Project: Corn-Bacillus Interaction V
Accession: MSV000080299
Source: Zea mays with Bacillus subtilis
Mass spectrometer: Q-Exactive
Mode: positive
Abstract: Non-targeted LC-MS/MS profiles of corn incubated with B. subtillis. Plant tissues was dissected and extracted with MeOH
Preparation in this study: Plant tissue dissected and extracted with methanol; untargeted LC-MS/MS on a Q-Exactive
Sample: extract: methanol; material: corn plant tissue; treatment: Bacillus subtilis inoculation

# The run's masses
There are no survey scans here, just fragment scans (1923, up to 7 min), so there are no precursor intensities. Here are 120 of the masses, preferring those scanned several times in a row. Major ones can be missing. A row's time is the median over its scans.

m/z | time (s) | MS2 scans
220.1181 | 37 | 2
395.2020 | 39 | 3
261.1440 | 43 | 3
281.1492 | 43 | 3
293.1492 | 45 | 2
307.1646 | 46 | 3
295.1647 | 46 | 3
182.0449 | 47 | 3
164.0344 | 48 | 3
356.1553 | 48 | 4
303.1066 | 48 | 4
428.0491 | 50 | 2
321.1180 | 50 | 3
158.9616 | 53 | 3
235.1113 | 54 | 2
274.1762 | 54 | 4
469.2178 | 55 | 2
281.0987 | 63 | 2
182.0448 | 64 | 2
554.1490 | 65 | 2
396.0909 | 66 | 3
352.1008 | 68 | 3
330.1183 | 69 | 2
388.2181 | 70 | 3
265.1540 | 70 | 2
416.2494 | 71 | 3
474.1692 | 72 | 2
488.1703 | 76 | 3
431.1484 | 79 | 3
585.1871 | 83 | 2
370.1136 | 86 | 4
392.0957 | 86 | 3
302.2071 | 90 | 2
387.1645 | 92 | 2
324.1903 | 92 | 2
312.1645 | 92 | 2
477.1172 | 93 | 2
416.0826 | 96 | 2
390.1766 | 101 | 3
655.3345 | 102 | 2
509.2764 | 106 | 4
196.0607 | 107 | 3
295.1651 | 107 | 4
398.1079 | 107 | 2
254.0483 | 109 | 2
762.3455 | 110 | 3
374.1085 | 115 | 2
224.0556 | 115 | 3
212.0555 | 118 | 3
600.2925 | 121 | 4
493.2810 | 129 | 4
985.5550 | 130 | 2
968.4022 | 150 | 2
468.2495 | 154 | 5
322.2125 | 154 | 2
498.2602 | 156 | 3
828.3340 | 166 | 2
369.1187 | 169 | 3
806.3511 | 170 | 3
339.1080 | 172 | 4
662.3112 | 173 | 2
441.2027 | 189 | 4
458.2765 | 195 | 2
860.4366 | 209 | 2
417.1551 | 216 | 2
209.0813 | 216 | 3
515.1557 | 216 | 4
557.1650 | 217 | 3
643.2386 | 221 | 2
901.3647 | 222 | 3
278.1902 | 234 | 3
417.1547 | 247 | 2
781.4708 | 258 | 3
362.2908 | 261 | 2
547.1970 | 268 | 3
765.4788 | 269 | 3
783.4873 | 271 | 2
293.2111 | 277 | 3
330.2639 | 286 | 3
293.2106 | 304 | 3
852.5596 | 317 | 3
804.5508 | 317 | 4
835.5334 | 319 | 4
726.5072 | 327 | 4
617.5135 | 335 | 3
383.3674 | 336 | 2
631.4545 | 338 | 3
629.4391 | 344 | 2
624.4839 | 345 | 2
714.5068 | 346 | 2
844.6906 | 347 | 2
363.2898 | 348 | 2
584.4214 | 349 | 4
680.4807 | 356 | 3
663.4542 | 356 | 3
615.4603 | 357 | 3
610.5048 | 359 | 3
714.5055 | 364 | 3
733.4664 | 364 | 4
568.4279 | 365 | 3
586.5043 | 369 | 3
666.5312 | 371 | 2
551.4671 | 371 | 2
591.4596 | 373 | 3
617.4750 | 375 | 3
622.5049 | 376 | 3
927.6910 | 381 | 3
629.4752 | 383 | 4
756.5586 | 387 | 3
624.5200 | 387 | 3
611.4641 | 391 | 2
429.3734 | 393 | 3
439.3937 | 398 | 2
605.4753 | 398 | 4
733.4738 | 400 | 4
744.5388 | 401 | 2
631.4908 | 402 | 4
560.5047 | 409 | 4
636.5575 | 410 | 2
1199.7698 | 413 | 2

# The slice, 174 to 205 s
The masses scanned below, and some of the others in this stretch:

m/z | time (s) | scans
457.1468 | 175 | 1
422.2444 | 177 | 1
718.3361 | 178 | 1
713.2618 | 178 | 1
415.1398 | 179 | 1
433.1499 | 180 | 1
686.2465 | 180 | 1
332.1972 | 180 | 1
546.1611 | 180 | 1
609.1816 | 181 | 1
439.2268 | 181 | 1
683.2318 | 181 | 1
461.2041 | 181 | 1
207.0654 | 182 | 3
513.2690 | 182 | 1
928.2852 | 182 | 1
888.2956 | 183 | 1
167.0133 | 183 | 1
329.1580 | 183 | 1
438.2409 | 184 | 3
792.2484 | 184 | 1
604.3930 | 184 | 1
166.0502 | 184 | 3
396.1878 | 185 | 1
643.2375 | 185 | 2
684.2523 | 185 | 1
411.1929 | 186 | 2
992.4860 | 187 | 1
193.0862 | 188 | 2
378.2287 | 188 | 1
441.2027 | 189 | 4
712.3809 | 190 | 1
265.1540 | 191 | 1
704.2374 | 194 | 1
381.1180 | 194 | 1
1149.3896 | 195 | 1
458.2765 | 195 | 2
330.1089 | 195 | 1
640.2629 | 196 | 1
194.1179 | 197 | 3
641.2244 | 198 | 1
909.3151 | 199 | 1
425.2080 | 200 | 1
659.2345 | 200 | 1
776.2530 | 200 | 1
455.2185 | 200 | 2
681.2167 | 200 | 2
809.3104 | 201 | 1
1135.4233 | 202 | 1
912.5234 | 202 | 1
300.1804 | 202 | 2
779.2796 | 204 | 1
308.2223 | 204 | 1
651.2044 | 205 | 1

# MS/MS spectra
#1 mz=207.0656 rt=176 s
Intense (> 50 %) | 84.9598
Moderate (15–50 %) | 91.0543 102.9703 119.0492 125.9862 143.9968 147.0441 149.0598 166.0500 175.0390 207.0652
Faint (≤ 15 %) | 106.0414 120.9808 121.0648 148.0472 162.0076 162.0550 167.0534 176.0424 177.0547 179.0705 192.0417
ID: Likely calcium adduct ion: CaC5H15N2O4+.

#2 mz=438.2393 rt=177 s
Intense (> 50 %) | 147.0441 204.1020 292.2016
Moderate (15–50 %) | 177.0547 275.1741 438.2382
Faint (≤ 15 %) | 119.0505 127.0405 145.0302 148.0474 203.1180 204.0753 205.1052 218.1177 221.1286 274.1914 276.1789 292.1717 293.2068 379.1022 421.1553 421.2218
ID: [M+H]+ of C25H31N3O4. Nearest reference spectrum Dicoumaroyl Spermidine, O=C(C=Cc1ccc(O)cc1)NCCCCNCCCNC(=O)C=Cc1ccc(O)cc1; the fit is partial, so an isomer is as likely.
Peak assignments: 438.2382 precursor; 292.2016 C16H26N3O2+; 275.1741 C16H23N2O2+; 274.1914 C16H24N3O+; 221.1286 C12H17N2O2+; 204.1020 C12H14NO2+; 203.1180 C12H15N2O+; 147.0441 C9H7O2+

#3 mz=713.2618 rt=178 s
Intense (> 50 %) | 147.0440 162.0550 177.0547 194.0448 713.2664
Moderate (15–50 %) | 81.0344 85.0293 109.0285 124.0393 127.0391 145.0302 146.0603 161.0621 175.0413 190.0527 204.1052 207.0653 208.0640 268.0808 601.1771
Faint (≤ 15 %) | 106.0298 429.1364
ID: Fragments with one fitting formula: 85.0293 C4H5O2+, 81.0344 C5H5O+.

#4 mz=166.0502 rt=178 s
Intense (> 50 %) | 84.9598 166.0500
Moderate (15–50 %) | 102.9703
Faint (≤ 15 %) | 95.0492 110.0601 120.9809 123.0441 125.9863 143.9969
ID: Likely calcium adduct ion: CaC2H12N3O3+.

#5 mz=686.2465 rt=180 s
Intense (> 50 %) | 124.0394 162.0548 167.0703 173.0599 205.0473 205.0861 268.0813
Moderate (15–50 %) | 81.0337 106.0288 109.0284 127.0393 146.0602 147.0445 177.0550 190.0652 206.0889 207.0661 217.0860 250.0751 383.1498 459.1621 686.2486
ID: Fragments with one fitting formula: 127.0393 C6H7O3+, 81.0337 C5H5O+.

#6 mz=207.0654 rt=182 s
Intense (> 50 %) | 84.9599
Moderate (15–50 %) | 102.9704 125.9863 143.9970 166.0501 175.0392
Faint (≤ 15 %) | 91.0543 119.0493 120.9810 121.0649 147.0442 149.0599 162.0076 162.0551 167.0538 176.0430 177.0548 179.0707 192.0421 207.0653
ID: Likely calcium adduct ion: CaC5H15N2O4+.

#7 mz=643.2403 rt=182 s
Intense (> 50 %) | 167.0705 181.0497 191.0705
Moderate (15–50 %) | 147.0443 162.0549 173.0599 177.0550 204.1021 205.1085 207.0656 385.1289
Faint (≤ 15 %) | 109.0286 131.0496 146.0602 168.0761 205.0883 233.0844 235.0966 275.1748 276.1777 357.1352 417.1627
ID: Likely formula C33H38O13 ([M+H]+, ion C33H39O13+).
Peak assignments: 417.1627 C15H29O13+; 385.1289 C21H21O7+; 357.1352 C20H21O6+; 235.0966 C13H15O4+; 207.0656 C11H11O4+; 191.0705 C11H11O3+; 181.0497 C9H9O4+; 177.0550 C10H9O3+; 173.0599 C11H9O2+; 167.0705 C9H11O3+; 147.0443 C9H7O2+; 131.0496 C9H7O+; 109.0286 C6H5O2+

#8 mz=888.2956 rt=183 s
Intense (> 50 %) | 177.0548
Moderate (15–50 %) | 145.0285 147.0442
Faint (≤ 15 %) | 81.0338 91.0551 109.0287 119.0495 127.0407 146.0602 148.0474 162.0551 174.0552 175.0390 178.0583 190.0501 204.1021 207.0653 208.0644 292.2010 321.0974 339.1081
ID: Ion formula probably C42H50NO20+. This ion alone may not settle the call.
Peak assignments: 339.1081 C16H19O8+; 321.0974 C16H17O7+; 207.0653 C11H11O4+; 204.1021 C12H14NO2+; 190.0501 C10H8NO3+; 177.0548 C10H9O3+; 175.0390 C10H7O3+; 162.0551 C9H8NO2+; 147.0442 C9H7O2+; 145.0285 C9H5O2+

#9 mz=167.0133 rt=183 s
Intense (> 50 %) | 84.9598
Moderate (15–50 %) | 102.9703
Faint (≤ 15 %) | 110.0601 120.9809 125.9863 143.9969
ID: Likely inorganic or metal-containing ion.

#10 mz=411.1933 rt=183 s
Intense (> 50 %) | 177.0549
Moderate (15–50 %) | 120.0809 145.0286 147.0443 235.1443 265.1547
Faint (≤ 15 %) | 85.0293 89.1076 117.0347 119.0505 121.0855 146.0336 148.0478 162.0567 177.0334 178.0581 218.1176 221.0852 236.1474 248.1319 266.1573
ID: [M+H]+ of C23H26N2O5, probably COc1cc(C=CC(=O)NCCCCNC(=O)C=Cc2ccc(O)cc2)ccc1O.
Structure candidates for C23H26N2O5 [M+H]+, most likely first: COc1cc(C=CC(=O)NCCCCNC(=O)C=Cc2ccc(O)cc2)ccc1O, p=0.70; Coumaroyl feruloylputrescine, COc1cc(C=CC(=O)N(CCCCN)C(=O)C=Cc2ccc(O)cc2)ccc1O, p=0.04; none of these, p=0.26
Peak assignments: 265.1547 C14H21N2O3+; 235.1443 C13H19N2O2+ (*NCCCCNC(=O)C=Cc1ccc(O)cc1); 218.1176 C13H16NO2+ (*CCCCNC(=O)C=Cc1ccc(O)cc1); 177.0549 C10H9O3+ feruloyl acylium; 147.0443 C9H7O2+ coumaroyl acylium; 145.0286 C9H5O2+; 120.0809 C8H10N+; 89.1076 C4H13N2+

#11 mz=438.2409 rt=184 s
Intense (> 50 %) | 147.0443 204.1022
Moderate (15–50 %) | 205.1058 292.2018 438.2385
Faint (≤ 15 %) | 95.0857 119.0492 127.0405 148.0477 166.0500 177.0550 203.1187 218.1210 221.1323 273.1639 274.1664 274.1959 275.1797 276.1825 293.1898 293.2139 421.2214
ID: Tentative: Dicoumaroyl Spermidine (C25H31N3O4, [M+H]+), O=C(C=Cc1ccc(O)cc1)NCCCCNCCCNC(=O)C=Cc1ccc(O)cc1, or a close isomer.
Peak assignments: 438.2385 precursor; 292.2018 C16H26N3O2+; 275.1797 C21H23+; 204.1022 C12H14NO2+; 203.1187 C12H15N2O+; 147.0443 C9H7O2+; 119.0492 C8H7O+

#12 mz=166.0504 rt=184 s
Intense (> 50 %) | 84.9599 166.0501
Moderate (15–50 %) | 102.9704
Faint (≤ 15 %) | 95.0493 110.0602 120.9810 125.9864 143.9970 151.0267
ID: Likely calcium adduct ion: CaC2H12N3O3+.

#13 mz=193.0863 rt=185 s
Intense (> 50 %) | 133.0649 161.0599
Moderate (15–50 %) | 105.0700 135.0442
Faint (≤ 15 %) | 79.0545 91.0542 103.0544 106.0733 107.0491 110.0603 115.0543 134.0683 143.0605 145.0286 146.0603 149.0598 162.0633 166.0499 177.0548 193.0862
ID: Ion formula C11H13O3+; adduct and structure open. Class: Phenols.
Peak assignments: 193.0862 precursor; 177.0548 C10H9O3+ (CH4 lost); 161.0599 C10H9O2+ (CH4O lost); 145.0286 C9H5O2+; 135.0442 C8H7O2+ (C3H6O lost); 133.0649 C9H9O+ (C2H4O2 lost); 115.0543 C9H7+ (C2H6O3 lost); 105.0700 C8H9+ (C3H4O3 lost)

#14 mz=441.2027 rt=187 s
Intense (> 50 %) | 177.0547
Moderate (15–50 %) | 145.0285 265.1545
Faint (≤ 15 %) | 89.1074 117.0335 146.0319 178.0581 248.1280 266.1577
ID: Diferuloyl putrescine, C24H28N2O6, [M+H]+, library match (level 2). SMILES COc1cc(C=CC(=O)NCCCCNC(=O)C=Cc2ccc(O)c(OC)c2)ccc1O.
Peak assignments: 265.1545 C14H21N2O3+ (*NCCCCNC(=O)C=Cc1ccc(O)c(OC)c1); 248.1280 C14H18NO3+ (*CCCCNC(=O)C=Cc1ccc(O)c(OC)c1); 177.0547 C10H9O3+ feruloyl acylium; 145.0285 C9H5O2+; 117.0335 C8H5O+

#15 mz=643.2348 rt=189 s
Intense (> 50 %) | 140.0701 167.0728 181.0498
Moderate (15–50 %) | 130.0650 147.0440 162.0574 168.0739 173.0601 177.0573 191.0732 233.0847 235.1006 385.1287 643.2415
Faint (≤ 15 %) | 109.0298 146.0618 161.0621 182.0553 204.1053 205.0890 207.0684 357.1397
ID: Fragments with one fitting formula: 130.0650 C9H8N+. Commonly read as 130.0650 (indole methylene), though other structures fit.

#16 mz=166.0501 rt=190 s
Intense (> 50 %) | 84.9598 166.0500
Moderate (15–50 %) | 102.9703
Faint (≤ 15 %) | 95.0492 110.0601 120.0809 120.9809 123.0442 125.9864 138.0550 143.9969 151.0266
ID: Likely calcium adduct ion: CaC2H12N3O3+.

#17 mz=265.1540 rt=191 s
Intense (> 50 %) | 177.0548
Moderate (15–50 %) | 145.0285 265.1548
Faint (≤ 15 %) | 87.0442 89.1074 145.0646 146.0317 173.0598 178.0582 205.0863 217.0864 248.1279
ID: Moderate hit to Feruloylputrescine, COc1cc(C=CC(=O)NCCCCN)ccc1O; C14H20N2O3 as [M+H]+. The formula is firmer than the structure.
Peak assignments: 265.1548 precursor; 248.1279 C14H18NO3+ (NH3 lost); 177.0548 C10H9O3+ (C4H12N2 lost); 145.0285 C9H5O2+; 89.1074 C4H13N2+

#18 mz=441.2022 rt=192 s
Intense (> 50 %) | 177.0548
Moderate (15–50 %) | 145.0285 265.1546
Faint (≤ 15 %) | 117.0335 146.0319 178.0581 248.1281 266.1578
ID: [M+H]+ of Diferuloyl putrescine (C24H28N2O6); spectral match. COc1cc(C=CC(=O)NCCCCNC(=O)C=Cc2ccc(O)c(OC)c2)ccc1O.
Peak assignments: 265.1546 C14H21N2O3+ (*NCCCCNC(=O)C=Cc1ccc(O)c(OC)c1); 248.1281 C14H18NO3+ (*CCCCNC(=O)C=Cc1ccc(O)c(OC)c1); 177.0548 C10H9O3+ feruloyl acylium; 145.0285 C9H5O2+; 117.0335 C8H5O+

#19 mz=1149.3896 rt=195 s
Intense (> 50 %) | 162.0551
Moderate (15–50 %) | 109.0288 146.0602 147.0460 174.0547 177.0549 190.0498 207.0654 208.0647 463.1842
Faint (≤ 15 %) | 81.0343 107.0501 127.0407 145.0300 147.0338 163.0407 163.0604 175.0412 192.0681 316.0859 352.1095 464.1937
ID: Fragments with one fitting formula: 109.0288 C6H5O2+, 107.0501 C7H7O+.

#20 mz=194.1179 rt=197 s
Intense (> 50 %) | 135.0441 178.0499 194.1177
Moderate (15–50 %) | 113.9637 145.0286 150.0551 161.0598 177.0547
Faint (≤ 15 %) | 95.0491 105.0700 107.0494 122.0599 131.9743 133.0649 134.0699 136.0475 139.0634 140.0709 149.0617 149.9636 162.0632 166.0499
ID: Ion formula probably C11H16NO2+.

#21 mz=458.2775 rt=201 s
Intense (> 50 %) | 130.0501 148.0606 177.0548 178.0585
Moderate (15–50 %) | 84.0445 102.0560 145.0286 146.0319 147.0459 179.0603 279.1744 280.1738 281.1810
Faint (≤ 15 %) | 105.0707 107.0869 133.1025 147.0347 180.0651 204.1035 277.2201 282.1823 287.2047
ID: Fragments with one fitting formula: 130.0501 C5H8NO3+, 105.0707 C8H9+, 84.0445 C4H6NO+. Commonly read as 84.0445 (glutamate or glutamine fragment), though other structures fit.

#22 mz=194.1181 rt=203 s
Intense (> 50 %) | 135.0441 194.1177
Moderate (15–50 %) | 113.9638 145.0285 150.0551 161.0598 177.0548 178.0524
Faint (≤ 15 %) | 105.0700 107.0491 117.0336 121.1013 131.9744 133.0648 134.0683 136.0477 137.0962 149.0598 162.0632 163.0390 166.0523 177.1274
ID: Ion formula C11H16NO2+; adduct and structure open. This scan alone may not settle the call.

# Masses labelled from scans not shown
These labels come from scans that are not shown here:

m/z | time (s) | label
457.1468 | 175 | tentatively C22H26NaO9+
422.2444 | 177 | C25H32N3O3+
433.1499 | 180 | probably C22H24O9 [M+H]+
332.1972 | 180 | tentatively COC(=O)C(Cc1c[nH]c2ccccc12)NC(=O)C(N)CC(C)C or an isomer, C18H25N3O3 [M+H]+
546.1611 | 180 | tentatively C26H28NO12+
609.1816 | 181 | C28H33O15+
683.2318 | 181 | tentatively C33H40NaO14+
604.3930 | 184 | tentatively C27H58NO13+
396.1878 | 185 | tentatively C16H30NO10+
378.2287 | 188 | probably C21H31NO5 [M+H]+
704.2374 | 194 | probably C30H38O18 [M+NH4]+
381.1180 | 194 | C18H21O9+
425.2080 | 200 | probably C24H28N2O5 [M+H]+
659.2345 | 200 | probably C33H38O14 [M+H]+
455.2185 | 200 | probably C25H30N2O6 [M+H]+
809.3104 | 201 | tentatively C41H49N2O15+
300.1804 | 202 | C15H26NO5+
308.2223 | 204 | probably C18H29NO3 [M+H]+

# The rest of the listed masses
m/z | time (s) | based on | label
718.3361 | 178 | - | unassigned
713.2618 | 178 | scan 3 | unassigned
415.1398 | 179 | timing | probably [M+H-H2O]+ of the molecule that gives 433.1499 (C22H24O9)
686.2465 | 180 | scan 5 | unassigned
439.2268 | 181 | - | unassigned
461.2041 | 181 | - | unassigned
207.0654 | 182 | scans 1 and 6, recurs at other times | probably a calcium adduct ion (perhaps background, or a peak's tail)
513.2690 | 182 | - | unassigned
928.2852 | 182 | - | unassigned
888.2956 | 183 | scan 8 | tentatively C42H50NO20+
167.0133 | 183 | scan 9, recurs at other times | probably an inorganic or metal-containing ion (perhaps background, or a peak's tail)
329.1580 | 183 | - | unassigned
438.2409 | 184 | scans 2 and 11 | tentatively Dicoumaroyl Spermidine or an isomer, C25H31N3O4 [M+H]+
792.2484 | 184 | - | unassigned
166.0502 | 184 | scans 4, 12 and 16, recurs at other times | probably a calcium adduct ion (perhaps background, or a peak's tail)
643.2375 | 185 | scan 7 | probably C33H38O13 [M+H]+
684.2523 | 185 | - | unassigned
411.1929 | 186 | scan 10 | likely COc1cc(C=CC(=O)NCCCCNC(=O)C=Cc2ccc(O)cc2)ccc1O, C23H26N2O5 [M+H]+
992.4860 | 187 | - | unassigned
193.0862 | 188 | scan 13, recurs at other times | C11H13O3+ (perhaps background, or a peak's tail)
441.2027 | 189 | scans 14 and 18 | putatively Diferuloyl putrescine, C24H28N2O6 [M+H]+
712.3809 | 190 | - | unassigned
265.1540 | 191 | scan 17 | tentatively Feruloylputrescine or an isomer, C14H20N2O3 [M+H]+
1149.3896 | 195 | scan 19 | unassigned
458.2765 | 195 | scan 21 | unassigned
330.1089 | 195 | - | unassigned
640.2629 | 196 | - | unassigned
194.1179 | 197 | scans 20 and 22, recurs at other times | tentatively C11H16NO2+ (perhaps background, or a peak's tail)
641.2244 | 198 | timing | probably [M+H-H2O]+ of the molecule that gives 659.2345 (C33H38O14)
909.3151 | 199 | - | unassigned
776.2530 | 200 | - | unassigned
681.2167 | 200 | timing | probably [M+Na]+ of the molecule that gives 659.2345 (C33H38O14)
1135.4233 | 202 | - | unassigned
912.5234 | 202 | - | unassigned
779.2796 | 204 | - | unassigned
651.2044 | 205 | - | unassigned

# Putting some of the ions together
- At 180 s, 2 masses probably come from one molecule, C22H24O9: 433.1499 [M+H]+ and 415.1398 [M+H-H2O]+.
- At 200 s, 3 masses probably come from one molecule, C33H38O14: 659.2345 [M+H]+, 681.2167 [M+Na]+ and 641.2244 [M+H-H2O]+.